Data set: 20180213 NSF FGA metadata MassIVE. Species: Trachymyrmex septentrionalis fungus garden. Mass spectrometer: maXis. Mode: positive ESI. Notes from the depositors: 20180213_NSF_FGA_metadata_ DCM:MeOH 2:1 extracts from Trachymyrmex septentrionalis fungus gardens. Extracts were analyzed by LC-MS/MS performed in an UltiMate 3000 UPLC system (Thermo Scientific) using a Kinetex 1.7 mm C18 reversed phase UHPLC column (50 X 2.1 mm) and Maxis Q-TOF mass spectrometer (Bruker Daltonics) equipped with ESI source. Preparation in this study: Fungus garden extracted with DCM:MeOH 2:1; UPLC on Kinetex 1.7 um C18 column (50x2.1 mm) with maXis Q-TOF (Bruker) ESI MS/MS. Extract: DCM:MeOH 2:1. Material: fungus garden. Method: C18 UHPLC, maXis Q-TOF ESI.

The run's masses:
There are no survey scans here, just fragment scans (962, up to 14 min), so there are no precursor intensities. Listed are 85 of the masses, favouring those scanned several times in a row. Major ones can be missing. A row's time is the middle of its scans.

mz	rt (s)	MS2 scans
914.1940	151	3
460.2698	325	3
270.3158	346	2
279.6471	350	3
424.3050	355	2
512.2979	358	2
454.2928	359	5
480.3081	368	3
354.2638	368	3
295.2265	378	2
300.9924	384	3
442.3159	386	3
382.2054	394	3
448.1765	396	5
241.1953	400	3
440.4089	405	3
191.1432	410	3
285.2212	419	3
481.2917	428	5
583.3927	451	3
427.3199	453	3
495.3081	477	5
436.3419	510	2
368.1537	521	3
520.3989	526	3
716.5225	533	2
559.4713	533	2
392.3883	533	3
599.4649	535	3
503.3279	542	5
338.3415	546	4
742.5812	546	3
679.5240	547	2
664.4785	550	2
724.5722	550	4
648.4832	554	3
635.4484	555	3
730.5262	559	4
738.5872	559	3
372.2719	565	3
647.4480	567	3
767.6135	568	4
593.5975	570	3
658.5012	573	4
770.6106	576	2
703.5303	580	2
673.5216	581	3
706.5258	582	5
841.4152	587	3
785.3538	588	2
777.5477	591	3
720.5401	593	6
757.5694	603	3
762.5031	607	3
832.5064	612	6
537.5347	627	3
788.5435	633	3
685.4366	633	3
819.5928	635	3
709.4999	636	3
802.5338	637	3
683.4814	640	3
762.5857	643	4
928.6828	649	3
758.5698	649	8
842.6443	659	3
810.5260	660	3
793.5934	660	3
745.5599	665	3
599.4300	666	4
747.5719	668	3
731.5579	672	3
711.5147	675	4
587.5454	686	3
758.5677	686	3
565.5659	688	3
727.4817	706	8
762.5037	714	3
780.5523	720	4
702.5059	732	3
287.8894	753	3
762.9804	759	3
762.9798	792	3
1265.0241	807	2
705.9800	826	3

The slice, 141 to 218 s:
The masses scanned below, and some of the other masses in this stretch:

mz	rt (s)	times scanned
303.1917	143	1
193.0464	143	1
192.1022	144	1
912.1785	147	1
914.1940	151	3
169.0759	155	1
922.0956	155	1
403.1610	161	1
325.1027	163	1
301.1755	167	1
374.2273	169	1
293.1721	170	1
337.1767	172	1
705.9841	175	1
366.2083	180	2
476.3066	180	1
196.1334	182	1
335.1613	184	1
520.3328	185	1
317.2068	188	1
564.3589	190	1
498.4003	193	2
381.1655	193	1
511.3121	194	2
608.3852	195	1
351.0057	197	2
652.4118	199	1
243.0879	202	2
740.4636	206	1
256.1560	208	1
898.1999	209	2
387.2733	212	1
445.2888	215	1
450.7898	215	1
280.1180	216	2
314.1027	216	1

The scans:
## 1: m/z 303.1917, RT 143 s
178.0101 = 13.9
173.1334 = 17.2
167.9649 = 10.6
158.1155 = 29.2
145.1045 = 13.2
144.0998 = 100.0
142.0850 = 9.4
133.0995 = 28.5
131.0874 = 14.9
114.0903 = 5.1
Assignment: Best ion formula, uncertain: C14H27N2O5+. The call may need more than this one scan. Some main peaks are unassigned, so the spectrum may be mixed.

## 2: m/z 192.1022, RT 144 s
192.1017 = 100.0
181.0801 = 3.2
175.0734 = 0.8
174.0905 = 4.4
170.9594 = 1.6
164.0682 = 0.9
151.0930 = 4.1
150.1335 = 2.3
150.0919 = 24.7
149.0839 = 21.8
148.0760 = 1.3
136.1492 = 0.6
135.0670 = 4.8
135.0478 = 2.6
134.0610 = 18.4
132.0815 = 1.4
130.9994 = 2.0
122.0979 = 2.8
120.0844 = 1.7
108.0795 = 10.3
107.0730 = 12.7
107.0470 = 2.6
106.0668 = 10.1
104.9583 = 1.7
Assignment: The ion is C11H14NO2+.

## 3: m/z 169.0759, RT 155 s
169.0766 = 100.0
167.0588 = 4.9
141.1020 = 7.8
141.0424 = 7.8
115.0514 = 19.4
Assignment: Best ion formula, uncertain: C11H9N2+.

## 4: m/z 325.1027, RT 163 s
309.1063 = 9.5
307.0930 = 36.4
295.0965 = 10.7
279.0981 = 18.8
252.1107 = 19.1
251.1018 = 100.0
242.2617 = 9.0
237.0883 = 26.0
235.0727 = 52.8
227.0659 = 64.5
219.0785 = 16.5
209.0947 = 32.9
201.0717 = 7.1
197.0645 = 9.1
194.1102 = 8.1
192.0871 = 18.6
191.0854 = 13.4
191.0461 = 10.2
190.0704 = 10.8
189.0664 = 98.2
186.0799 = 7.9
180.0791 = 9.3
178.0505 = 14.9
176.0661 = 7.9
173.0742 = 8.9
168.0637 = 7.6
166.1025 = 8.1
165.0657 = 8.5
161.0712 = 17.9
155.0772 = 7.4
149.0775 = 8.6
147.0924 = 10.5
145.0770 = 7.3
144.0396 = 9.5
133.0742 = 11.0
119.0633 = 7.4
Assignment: Assigned ions: 251.1018 C12H15N2O4+, 227.0659 C9H11N2O5+, 189.0664 C10H9N2O2+. Likely formula C14H16N2O7 ([M+H]+, ion C14H17N2O7+).
Candidates for C14H16N2O7 [M+H]+, with the chance of each:
- 0.13 Portulacaxanthin I, O=C(O)C1=CC(=CC=[N+]2CC(O)CC2C(=O)[O-])CC(C(=O)O)N1
- 0.03 O=Cc1cc2c(cc(CC(O)CO)n2CC(=O)O)n1CC(=O)O
- 0.84 not listed

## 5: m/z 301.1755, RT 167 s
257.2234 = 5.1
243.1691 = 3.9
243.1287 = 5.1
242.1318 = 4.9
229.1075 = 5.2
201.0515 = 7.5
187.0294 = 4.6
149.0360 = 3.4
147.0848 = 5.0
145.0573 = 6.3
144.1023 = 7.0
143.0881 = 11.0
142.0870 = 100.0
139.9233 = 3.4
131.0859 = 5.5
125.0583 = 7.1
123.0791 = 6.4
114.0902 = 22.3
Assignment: Fragments: 201.0515 C7H9N2O5+, 144.1023 C7H14NO2+, 142.0870 C7H12NO2+, 125.0583 C7H9O2+, 123.0791 C8H11O+, 114.0902 C6H12NO+. Likely formula C14H24N2O5 ([M+H]+, ion C14H25N2O5+).

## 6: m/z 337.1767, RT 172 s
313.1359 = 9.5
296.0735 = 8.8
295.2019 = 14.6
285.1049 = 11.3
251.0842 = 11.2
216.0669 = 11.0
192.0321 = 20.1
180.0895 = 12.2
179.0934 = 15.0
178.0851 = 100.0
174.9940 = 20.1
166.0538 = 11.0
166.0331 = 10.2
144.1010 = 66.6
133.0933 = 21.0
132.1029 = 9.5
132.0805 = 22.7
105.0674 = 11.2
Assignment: By mass alone: 132.1029 C6H14NO2+, 132.0805 C9H10N+.

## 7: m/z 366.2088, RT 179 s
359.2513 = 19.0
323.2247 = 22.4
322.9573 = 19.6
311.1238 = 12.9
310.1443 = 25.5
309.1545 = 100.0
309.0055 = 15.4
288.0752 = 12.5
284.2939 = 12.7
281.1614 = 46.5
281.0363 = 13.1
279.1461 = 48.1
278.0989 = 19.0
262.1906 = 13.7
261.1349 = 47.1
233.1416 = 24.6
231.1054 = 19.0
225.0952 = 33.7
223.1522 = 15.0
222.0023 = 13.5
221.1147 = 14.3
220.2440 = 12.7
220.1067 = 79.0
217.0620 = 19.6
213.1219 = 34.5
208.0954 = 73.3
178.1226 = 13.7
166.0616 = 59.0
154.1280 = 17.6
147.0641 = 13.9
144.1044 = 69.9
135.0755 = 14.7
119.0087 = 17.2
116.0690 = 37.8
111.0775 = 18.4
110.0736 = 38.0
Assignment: Mass differences fit C4H8 to 310.1443. By mass alone: 116.0690 C5H10NO2+.

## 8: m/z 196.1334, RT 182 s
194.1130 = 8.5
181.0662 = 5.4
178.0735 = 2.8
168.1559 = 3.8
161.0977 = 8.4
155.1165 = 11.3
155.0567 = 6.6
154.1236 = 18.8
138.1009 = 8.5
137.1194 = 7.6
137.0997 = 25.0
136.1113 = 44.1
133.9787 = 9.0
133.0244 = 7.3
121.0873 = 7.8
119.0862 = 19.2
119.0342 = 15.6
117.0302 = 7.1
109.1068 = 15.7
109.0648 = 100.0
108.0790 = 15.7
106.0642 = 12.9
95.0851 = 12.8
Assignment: The ion is C11H18NO2+.

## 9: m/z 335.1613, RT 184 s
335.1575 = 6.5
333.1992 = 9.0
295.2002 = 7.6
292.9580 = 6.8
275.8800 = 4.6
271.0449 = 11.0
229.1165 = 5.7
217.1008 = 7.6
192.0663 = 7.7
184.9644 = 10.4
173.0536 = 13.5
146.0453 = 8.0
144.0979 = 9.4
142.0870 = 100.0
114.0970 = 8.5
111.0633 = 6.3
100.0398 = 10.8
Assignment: By mass alone: 142.0870 C7H12NO2+, 100.0398 C4H6NO2+.

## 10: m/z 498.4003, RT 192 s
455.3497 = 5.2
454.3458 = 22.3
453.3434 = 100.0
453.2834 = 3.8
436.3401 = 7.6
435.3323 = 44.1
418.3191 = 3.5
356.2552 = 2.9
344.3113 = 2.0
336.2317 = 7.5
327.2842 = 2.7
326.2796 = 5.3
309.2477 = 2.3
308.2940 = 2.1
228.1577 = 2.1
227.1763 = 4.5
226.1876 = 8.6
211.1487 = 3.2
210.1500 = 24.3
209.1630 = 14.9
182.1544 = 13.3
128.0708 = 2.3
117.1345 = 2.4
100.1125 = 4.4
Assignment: Mass differences fit C2H7N to 453.3434. Best ion formula, uncertain: C25H56NO8+. The call may need more than this one scan.

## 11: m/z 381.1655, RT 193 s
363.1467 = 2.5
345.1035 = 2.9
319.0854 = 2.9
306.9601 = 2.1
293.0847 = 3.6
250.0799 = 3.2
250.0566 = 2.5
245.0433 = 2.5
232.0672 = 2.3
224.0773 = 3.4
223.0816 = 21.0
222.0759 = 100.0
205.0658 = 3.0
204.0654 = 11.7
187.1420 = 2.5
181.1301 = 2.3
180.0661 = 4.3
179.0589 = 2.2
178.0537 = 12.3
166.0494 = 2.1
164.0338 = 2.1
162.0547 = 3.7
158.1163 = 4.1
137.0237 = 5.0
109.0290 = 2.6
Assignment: Peaks explained: 222.0759 C11H12NO4+, 204.0654 C11H10NO3+, 180.0661 C9H10NO3+, 137.0237 C7H5O3+. Likely formula C18H24N2O7 ([M+H]+, ion C18H25N2O7+).

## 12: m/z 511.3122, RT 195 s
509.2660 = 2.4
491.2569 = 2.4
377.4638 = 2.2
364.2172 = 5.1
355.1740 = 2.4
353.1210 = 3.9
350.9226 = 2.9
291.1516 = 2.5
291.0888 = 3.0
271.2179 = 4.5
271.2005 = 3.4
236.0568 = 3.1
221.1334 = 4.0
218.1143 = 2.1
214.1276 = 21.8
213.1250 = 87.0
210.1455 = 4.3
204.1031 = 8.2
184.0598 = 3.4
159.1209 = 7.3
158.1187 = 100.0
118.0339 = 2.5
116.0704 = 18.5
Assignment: Assigned ions: 204.1031 C12H14NO2+, 116.0704 C5H10NO2+. Likely formula C25H42N4O7 ([M+H]+, ion C25H43N4O7+).

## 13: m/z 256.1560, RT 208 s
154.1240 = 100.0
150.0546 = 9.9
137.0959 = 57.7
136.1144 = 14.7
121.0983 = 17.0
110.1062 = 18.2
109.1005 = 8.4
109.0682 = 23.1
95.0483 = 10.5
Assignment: Best ion formula, uncertain: C13H22NO4+. This scan alone may not settle the call.

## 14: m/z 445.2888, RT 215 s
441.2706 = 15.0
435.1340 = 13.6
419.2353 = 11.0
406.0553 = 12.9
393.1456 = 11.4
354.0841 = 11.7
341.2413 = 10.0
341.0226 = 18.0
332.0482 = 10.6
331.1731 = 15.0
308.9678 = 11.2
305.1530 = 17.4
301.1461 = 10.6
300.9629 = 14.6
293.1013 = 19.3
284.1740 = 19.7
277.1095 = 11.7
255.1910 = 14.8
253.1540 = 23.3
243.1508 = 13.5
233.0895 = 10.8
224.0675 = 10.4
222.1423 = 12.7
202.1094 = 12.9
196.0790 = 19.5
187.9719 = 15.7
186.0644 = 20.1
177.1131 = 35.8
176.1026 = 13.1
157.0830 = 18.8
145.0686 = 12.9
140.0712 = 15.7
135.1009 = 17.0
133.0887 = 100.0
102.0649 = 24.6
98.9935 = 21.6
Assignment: By mass alone: 140.0712 C7H10NO2+, 135.1009 C6H15O3+, 102.0649 C3H8N3O+.

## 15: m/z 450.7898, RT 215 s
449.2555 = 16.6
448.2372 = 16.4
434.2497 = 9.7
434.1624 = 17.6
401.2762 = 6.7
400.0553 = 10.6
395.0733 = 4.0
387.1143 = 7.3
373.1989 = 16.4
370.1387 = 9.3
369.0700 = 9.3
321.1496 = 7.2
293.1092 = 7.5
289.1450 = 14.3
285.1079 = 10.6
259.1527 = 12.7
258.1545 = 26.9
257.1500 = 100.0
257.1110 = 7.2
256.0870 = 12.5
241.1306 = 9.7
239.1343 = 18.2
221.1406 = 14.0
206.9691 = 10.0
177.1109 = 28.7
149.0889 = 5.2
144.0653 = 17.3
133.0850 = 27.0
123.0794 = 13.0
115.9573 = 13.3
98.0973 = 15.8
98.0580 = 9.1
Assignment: By mass alone: 144.0653 C6H10NO3+, 98.0973 C6H12N+.

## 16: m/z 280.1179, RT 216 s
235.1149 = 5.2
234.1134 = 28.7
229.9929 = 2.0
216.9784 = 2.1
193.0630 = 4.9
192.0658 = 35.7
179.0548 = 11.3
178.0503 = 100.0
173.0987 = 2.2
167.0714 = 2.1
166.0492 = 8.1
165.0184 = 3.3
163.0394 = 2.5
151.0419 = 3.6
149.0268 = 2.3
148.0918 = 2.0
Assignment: Fragments: 234.1134 C13H16NO3+, 192.0658 C10H10NO3+, 178.0503 C9H8NO3+. Likely formula C14H17NO5 ([M+H]+, ion C14H18NO5+).
Candidates for C14H17NO5 [M+H]+, with the chance of each:
- 0.22 CC(C)CC(C(=O)O)N1Cc2c(O)cc(O)cc2C1=O (in silico)
- 0.78 not listed

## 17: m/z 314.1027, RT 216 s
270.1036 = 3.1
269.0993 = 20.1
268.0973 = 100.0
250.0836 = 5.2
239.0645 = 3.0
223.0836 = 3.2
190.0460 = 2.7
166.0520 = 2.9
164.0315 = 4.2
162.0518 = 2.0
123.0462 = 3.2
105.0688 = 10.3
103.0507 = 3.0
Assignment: Fragments: 268.0973 C16H14NO3+, 105.0688 C8H9+. Likely formula C17H15NO5 ([M+H]+, ion C17H16NO5+).
Candidates for C17H15NO5 [M+H]+, with the chance of each:
- 0.19 O=C(O)C(Cc1ccccc1)N1Cc2c(O)cc(O)cc2C1=O (in silico)
- 0.81 not listed

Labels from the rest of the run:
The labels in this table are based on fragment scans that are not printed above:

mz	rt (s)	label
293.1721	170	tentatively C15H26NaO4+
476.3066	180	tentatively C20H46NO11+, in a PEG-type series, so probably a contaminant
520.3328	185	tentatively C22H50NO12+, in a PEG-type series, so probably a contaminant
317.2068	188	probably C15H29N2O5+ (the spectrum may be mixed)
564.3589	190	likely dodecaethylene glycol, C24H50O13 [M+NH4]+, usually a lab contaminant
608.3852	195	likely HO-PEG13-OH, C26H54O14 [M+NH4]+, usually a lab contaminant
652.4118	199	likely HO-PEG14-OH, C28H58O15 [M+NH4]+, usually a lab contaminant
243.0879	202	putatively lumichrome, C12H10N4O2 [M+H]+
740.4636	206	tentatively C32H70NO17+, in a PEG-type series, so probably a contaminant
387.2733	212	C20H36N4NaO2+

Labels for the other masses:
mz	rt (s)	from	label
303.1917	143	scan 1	tentatively C14H27N2O5+ (the spectrum may be mixed)
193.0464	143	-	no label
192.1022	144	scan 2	C11H14NO2+
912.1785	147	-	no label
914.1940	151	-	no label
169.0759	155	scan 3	tentatively C11H9N2+
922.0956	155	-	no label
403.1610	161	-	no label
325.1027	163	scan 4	probably C14H16N2O7 [M+H]+
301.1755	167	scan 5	probably C14H24N2O5 [M+H]+
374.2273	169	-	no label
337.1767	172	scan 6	no label
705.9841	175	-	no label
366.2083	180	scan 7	no label
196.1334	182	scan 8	C11H18NO2+
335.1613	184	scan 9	no label
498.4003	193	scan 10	tentatively C25H56NO8+
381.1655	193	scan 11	probably C18H24N2O7 [M+H]+
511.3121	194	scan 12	probably C25H42N4O7 [M+H]+
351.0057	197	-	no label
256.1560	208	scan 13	tentatively C13H22NO4+
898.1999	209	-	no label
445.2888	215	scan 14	no label
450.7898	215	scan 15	no label
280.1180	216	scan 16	probably C14H17NO5 [M+H]+
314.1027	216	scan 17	probably C17H15NO5 [M+H]+